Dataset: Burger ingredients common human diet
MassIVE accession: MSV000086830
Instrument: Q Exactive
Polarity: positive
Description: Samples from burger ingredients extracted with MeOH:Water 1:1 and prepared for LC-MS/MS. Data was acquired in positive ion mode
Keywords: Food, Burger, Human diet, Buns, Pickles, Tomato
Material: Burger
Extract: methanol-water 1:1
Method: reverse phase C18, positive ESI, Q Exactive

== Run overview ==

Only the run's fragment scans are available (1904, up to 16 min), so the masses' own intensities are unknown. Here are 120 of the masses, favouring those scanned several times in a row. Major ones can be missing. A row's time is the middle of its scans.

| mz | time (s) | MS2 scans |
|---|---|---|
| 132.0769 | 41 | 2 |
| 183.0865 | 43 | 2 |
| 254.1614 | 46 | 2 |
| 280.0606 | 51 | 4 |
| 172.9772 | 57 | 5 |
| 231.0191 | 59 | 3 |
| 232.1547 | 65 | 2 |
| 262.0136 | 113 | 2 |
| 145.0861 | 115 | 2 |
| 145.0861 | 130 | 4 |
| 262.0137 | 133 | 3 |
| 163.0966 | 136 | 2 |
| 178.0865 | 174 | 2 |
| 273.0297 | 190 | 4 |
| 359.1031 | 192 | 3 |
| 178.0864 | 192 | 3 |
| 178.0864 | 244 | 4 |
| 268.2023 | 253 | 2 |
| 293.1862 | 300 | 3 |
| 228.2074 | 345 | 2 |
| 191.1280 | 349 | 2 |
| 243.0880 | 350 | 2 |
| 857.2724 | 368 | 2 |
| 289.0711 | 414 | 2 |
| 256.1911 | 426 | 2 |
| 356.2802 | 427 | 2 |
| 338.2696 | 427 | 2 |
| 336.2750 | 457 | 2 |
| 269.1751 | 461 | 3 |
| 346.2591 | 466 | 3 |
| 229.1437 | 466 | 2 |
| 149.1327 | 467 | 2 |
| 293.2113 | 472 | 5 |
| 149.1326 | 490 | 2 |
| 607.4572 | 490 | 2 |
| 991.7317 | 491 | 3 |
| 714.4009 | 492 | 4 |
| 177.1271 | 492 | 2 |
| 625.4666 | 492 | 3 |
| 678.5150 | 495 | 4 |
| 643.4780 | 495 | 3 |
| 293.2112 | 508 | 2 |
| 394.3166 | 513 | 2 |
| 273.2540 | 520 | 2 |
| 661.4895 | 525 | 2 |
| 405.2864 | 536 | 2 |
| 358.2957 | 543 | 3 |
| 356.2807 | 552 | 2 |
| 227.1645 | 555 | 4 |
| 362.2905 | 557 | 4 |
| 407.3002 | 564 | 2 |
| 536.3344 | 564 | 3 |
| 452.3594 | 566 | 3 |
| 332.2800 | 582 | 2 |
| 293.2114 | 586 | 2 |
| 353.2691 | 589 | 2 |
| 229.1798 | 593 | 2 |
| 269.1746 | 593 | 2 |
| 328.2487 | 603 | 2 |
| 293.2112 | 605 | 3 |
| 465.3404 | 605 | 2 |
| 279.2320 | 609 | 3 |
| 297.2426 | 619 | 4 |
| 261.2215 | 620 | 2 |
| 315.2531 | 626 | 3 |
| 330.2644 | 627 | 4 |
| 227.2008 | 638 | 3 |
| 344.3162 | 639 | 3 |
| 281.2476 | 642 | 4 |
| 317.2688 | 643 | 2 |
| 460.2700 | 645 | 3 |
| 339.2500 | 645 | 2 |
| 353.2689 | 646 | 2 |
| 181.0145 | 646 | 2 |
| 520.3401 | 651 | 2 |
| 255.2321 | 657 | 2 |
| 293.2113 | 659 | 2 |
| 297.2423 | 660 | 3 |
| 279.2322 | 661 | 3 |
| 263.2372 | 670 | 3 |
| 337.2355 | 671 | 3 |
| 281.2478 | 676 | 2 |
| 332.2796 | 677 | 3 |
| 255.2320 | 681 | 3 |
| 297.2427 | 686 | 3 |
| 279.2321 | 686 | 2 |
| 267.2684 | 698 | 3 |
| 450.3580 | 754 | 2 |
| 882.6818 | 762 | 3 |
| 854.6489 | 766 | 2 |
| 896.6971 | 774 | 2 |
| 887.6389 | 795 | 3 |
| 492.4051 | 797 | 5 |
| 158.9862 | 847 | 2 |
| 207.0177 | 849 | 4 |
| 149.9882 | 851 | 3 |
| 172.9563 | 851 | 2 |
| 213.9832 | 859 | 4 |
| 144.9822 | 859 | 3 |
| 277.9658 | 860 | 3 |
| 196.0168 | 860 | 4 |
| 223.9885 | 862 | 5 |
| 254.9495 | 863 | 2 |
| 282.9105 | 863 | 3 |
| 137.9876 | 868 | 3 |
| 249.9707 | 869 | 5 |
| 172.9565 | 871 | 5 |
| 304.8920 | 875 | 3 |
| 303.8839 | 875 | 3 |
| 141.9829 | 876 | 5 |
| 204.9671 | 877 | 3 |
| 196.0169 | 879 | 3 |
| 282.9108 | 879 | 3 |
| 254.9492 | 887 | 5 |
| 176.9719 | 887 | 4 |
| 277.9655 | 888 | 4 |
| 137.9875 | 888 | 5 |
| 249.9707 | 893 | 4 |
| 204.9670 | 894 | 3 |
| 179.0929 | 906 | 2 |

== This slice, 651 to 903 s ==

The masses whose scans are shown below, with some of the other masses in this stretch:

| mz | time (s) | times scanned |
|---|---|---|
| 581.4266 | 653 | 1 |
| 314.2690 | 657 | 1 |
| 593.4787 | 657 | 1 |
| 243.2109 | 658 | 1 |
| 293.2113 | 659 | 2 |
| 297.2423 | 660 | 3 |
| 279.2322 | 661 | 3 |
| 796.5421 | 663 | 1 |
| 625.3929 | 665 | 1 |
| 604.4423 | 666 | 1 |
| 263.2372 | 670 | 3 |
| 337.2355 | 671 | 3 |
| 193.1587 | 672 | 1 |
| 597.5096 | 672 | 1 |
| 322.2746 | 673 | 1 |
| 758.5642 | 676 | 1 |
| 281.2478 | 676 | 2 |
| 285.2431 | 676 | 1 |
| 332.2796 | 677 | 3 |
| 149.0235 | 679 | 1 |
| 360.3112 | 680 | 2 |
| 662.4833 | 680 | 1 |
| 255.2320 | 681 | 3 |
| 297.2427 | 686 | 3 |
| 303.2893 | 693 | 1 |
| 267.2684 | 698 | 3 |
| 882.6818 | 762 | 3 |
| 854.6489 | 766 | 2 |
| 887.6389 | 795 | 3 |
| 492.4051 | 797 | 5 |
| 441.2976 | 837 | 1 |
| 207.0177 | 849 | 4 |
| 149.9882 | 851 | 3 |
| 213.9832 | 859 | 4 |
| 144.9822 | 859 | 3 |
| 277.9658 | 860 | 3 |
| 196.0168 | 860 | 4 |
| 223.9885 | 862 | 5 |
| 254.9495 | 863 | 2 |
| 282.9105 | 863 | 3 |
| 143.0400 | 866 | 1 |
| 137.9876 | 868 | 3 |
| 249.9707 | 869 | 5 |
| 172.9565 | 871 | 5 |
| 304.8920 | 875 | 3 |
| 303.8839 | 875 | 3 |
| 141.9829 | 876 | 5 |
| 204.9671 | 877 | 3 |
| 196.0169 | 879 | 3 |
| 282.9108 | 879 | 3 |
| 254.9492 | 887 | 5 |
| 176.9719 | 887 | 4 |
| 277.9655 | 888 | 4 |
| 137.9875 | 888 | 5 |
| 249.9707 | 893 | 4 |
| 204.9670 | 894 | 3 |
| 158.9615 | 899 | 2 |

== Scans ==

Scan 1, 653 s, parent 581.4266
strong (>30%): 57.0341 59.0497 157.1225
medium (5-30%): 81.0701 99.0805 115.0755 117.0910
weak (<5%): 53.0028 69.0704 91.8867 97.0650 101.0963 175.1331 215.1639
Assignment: Ion formula C30H61O10+; adduct and structure open. Likely class: Organooxygen compounds.
Peak assignments: 57.0341 C3H5O+; 59.0497 C3H7O+; 81.0701 C6H9+; 97.0650 C6H9O+; 99.0805 C6H11O+; 115.0755 C6H11O2+; 117.0910 C6H13O2+; 157.1225 C9H17O2+

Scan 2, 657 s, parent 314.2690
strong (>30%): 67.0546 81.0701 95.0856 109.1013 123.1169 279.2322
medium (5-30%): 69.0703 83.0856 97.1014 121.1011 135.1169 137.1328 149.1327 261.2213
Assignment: Tentatively the lipid FA 18:2;O (C18H32O3, [M+NH4]+).
Peak assignments: 67.0546 C5H7+; 69.0703 C5H9+; 81.0701 C6H9+; 83.0856 C6H11+; 95.0856 C7H11+; 97.1014 C7H13+; 109.1013 C8H13+; 121.1011 C9H13+; 123.1169 C9H15+; 135.1169 C10H15+; 137.1328 C10H17+; 149.1327 C11H17+; 261.2213 C18H29O+; 279.2322 C18H31O2+

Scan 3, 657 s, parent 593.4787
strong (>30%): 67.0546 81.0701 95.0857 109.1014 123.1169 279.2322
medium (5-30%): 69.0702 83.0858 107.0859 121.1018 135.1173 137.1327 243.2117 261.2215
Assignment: Elutes with scan 2, and the two masses fit one molecule, C18H32O3, as [M+NH4]+ there and [2M+H]+ here. That would make the ion C36H65O6+.
Peak assignments: 67.0546 C5H7+; 69.0702 C5H9+; 81.0701 C6H9+; 83.0858 C6H11+; 95.0857 C7H11+; 107.0859 C8H11+; 109.1014 C8H13+; 121.1018 C9H13+; 123.1169 C9H15+; 135.1173 C10H15+; 137.1327 C10H17+; 243.2117 C18H27+; 261.2215 C18H29O+; 279.2322 C18H31O2+

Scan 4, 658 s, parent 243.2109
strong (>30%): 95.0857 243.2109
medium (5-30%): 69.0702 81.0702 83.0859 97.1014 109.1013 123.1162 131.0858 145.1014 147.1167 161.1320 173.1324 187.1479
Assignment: Ion formula C18H27+; adduct and structure open.
Peak assignments: 69.0702 C5H9+; 81.0702 C6H9+; 83.0859 C6H11+; 95.0857 C7H11+; 97.1014 C7H13+; 109.1013 C8H13+; 123.1162 C9H15+; 131.0858 C10H11+; 145.1014 C11H13+; 147.1167 C11H15+; 161.1320 C12H17+; 173.1324 C13H17+; 187.1479 C14H19+; 243.2109 C18H27+ (precursor)

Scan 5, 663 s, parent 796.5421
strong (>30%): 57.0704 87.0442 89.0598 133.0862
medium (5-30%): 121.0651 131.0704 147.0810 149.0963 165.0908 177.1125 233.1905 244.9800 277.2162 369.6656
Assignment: Ion C40H78NO14+, likely [M+NH4]+ of C40H74O14; structure open. Likely class: Benzene and substituted derivatives.
Peak assignments: 57.0704 C4H9+; 87.0442 C4H7O2+; 89.0598 C4H9O2+; 121.0651 C8H9O+; 131.0704 C6H11O3+; 133.0862 C6H13O3+; 147.0810 C10H11O+; 149.0963 C10H13O+; 165.0908 C10H13O2+; 177.1125 C8H17O4+; 233.1905 C16H25O+; 277.2162 C18H29O2+
Chance of each structure for C40H74O14 [M+NH4]+: Triton X-100.13, CC(C)(C)CC(C)(C)c1ccc(OCCOCCOCCOCCOCCOCCOCCOCCOCCOCCOCCOCCOCCO)cc1 0.48; CCCCCCCCc1ccc(OCCOCCOCCOCCOCCOCCOCCOCCOCCOCCOCCOCCOCCO)cc1 0.15; not listed 0.37

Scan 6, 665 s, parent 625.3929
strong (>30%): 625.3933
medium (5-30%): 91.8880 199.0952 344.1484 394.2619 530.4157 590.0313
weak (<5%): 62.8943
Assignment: Ion formula C32H58NaO10+; adduct and structure open. Another ion of the same compound would help confirm this.

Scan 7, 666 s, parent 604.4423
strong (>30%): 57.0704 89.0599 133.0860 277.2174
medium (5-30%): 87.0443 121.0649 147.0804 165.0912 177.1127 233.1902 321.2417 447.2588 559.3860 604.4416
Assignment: Ion C32H62NO9+, likely [M+NH4]+ of C32H58O9; structure open.
Peak assignments: 57.0704 C4H9+; 87.0443 C4H7O2+; 121.0649 C8H9O+; 147.0804 C10H11O+; 165.0912 C10H13O2+; 233.1902 C16H25O+; 277.2174 C18H29O2+; 321.2417 C20H33O3+; 447.2588 C22H39O9+; 559.3860 C30H55O9+; 604.4416 C32H62NO9+ (precursor)
Chance of each structure for C32H58O9 [M+NH4]+: CCOCCOCCOCCOCCOCCOCCOCCOCCOc1ccc(C(C)(C)CC(C)(C)C)cc1 (in silico) 0.18; not listed 0.82

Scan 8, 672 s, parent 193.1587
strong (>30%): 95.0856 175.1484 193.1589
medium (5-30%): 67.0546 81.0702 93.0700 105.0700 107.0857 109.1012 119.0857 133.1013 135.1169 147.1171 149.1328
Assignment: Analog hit: 12-Hydroxy lauric acid | O=C(O)CCCCCCCCCCCO | [M+H-2H2O]+ | delta +12.0000 | +C. That gives C13H21O+.
Peak assignments: 67.0546 C5H7+; 81.0702 C6H9+; 93.0700 C7H9+; 95.0856 C7H11+; 105.0700 C8H9+; 107.0857 C8H11+; 109.1012 C8H13+; 119.0857 C9H11+; 133.1013 C10H13+; 135.1169 C10H15+; 147.1171 C11H15+; 149.1328 C11H17+; 175.1484 C13H19+; 193.1589 C13H21O+ (precursor)

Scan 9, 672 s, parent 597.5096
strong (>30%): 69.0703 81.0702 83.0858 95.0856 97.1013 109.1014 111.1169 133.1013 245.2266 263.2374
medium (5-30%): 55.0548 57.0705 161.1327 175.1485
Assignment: Ion formula C36H69O6+; adduct and structure open. Likely class: Fatty Acyls.
Peak assignments: 55.0548 C4H7+; 57.0705 C4H9+; 69.0703 C5H9+; 81.0702 C6H9+; 83.0858 C6H11+; 95.0856 C7H11+; 97.1013 C7H13+; 109.1014 C8H13+; 111.1169 C8H15+; 133.1013 C10H13+; 161.1327 C12H17+; 175.1485 C13H19+; 245.2266 C18H29+; 263.2374 C18H31O+

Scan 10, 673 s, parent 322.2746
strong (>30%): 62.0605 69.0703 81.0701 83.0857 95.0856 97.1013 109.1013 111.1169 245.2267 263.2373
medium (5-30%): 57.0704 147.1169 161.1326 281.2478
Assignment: Ion formula C20H36NO2+; adduct and structure open.
Peak assignments: 57.0704 C4H9+; 62.0605 C2H8NO+; 69.0703 C5H9+; 81.0701 C6H9+; 83.0857 C6H11+; 95.0856 C7H11+; 97.1013 C7H13+; 109.1013 C8H13+; 111.1169 C8H15+; 147.1169 C11H15+; 161.1326 C12H17+; 245.2267 C18H29+; 263.2373 C18H31O+; 281.2478 C18H33O2+

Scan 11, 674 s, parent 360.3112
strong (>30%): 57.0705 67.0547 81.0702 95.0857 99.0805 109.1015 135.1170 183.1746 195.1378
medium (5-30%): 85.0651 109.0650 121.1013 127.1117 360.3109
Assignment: Ion formula probably C20H42NO4+. Another ion of the same compound would help confirm this.
Peak assignments: 57.0705 C4H9+; 67.0547 C5H7+; 81.0702 C6H9+; 85.0651 C5H9O+; 95.0857 C7H11+; 99.0805 C6H11O+; 109.0650 C7H9O+; 109.1015 C8H13+; 121.1013 C9H13+; 127.1117 C8H15O+; 135.1170 C10H15+; 183.1746 C12H23O+; 195.1378 C12H19O2+; 360.3109 C20H42NO4+ (precursor)

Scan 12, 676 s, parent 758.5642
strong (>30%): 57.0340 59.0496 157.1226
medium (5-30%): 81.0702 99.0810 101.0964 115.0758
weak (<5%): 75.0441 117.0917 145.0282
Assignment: Ion formula C38H80NO13+; adduct and structure open.
Peak assignments: 57.0340 C3H5O+; 59.0496 C3H7O+; 75.0441 C3H7O2+; 81.0702 C6H9+; 99.0810 C6H11O+; 101.0964 C6H13O+; 115.0758 C6H11O2+; 145.0282 C9H5O2+; 157.1226 C9H17O2+
Chance of each structure for C38H76O13 [M+NH4]+: C=CCOC(C)COC(C)COC(C)COC(C)COC(C)COC(C)COC(C)COC(C)COC(C)COC(C)COC(C)COCCO (in silico) 0.14; C=COCC(C)OCC(C)OCC(C)OCC(C)OCC(C)OCC(C)OCC(C)OCC(C)OCC(C)OCC(C)OCC(C)OCC(C)O (in silico) 0.06; CCC(C)C(=O)OC(C)COC(C)COC(C)COC(C)COC(C)COC(C)COC(C)COC(C)COC(C)COC(C)COC(C)CO 0.04; not listed 0.76

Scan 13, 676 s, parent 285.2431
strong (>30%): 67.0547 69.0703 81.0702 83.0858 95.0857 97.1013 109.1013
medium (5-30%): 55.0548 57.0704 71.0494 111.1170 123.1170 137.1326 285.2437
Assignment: Ion formula C17H33O3+; adduct and structure open.
Peak assignments: 55.0548 C4H7+; 57.0704 C4H9+; 67.0547 C5H7+; 69.0703 C5H9+; 71.0494 C4H7O+; 81.0702 C6H9+; 83.0858 C6H11+; 95.0857 C7H11+; 97.1013 C7H13+; 109.1013 C8H13+; 111.1170 C8H15+; 123.1170 C9H15+; 137.1326 C10H17+; 285.2437 C17H33O3+ (precursor)

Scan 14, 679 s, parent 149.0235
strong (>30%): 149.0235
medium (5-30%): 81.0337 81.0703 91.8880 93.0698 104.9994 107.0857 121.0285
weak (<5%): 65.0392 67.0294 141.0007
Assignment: Ion formula C8H5O3+; adduct and structure open.

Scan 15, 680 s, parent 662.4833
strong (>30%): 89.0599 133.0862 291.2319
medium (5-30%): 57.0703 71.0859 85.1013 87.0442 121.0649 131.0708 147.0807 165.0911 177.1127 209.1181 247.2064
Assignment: Ion C35H68NO10+, likely [M+NH4]+ of C35H64O10; structure open.
Peak assignments: 57.0703 C4H9+; 71.0859 C5H11+; 85.1013 C6H13+; 87.0442 C4H7O2+; 121.0649 C8H9O+; 131.0708 C6H11O3+; 147.0807 C10H11O+; 165.0911 C10H13O2+; 209.1181 C12H17O3+; 247.2064 C17H27O+; 291.2319 C19H31O2+
Chance of each structure for C35H64O10 [M+NH4]+: CCCCCCCCCc1ccc(OCCOCCOCCOCCOCCOCCOCCOCCOCCOCC)cc1 0.14; CCCCCCCCCCCc1ccc(OCCOCCOCCOCCOCCOCCOCCOCCOCCO)cc1 (in silico) 0.05; not listed 0.81

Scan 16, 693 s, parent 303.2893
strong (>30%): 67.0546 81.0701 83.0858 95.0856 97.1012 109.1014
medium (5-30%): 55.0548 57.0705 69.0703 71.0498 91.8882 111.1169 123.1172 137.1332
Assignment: Ion C18H39O3+, likely [M+H]+ of C18H38O3; structure open.
Peak assignments: 55.0548 C4H7+; 57.0705 C4H9+; 67.0546 C5H7+; 69.0703 C5H9+; 71.0498 C4H7O+; 81.0701 C6H9+; 83.0858 C6H11+; 95.0856 C7H11+; 97.1012 C7H13+; 109.1014 C8H13+; 111.1169 C8H15+; 123.1172 C9H15+; 137.1332 C10H17+
Chance of each structure for C18H38O3 [M+H]+: octadecane-1,4,18-triol, OCCCCCCCCCCCCCCC(O)CCCO 0.08; octadecane-1,9,18-triol, OCCCCCCCCCC(O)CCCCCCCCO 0.03; not listed 0.89

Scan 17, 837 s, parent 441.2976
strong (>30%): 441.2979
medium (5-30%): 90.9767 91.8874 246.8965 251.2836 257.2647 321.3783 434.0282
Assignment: Ion formula C26H42NaO4+; adduct and structure open. Another ion of the same compound would help confirm this.

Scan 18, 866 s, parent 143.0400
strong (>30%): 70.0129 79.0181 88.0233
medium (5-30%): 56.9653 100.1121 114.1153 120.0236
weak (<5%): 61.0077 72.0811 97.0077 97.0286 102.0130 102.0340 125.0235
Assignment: No annotation.

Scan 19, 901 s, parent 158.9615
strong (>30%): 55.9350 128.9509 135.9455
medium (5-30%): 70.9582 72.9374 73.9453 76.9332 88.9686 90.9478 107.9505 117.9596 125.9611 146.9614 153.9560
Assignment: Reads as salt cluster ion.

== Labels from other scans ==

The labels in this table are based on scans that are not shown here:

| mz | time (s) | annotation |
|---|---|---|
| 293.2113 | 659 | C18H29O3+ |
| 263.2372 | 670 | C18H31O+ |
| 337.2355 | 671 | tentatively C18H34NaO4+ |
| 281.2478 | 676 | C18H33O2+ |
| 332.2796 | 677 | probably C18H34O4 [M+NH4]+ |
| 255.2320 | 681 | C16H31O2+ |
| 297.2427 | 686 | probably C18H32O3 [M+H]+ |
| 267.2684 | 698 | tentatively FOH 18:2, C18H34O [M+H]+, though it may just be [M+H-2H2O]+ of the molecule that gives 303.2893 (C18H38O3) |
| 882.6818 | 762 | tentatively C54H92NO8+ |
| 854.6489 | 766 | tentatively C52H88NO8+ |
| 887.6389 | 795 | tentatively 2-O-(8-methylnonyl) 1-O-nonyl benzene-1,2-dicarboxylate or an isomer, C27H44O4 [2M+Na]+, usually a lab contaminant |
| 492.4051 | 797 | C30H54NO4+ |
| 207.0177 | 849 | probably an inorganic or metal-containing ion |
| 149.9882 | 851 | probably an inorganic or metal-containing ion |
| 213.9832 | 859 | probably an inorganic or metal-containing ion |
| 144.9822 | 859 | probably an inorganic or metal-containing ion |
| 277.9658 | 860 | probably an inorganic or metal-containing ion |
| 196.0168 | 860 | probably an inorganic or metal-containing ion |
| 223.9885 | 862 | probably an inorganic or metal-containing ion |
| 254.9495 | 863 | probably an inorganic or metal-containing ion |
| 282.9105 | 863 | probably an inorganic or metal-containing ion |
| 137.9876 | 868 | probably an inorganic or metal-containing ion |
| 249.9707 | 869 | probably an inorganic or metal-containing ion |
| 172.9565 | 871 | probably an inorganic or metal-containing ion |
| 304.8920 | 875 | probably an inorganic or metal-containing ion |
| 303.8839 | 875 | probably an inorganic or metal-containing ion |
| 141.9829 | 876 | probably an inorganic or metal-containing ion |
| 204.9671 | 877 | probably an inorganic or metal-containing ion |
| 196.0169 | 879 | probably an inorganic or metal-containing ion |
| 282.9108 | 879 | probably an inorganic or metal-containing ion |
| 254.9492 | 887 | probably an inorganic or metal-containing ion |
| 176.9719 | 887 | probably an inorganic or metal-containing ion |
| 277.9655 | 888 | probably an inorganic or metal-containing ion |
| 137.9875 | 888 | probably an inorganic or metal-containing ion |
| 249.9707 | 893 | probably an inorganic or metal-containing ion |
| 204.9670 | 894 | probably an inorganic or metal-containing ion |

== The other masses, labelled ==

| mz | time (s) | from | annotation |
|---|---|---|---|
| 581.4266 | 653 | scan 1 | C30H61O10+ |
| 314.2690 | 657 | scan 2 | tentatively FA 18:2;O, C18H32O3 [M+NH4]+ |
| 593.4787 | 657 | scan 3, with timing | probably [2M+H]+ of the molecule that gives 314.2690 (tentatively FA 18:2;O) |
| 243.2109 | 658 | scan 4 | C18H27+ |
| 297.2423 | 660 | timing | probably [M+H]+ of the molecule that gives 314.2690 (tentatively FA 18:2;O) |
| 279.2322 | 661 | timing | probably [M+H-H2O]+ of the molecule that gives 314.2690 (tentatively FA 18:2;O) |
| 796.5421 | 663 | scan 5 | probably C40H74O14 [M+NH4]+ |
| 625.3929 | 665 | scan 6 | probably C32H58NaO10+ |
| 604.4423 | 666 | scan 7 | probably C32H58O9 [M+NH4]+ |
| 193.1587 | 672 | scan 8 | C13H21O+ |
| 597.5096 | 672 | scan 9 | C36H69O6+ |
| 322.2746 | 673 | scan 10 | C20H36NO2+ |
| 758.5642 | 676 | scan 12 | C38H80NO13+ |
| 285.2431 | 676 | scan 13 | C17H33O3+ |
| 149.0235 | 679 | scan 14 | probably C8H5O3+ |
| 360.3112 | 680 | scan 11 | tentatively C20H42NO4+ |
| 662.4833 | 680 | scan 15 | probably C35H64O10 [M+NH4]+ |
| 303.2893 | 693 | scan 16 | probably C18H38O3 [M+H]+ |
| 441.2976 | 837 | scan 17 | probably C26H42NaO4+ |
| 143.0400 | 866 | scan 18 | not assigned |
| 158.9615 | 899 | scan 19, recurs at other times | probably a salt cluster ion (perhaps background, or a peak's tail) |

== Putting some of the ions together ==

- At 657 s, 4 masses probably come from one molecule, tentatively FA 18:2;O (C18H32O3): 314.2690 [M+NH4]+, 297.2423 [M+H]+, 279.2322 [M+H-H2O]+ and 593.4787 [2M+H]+.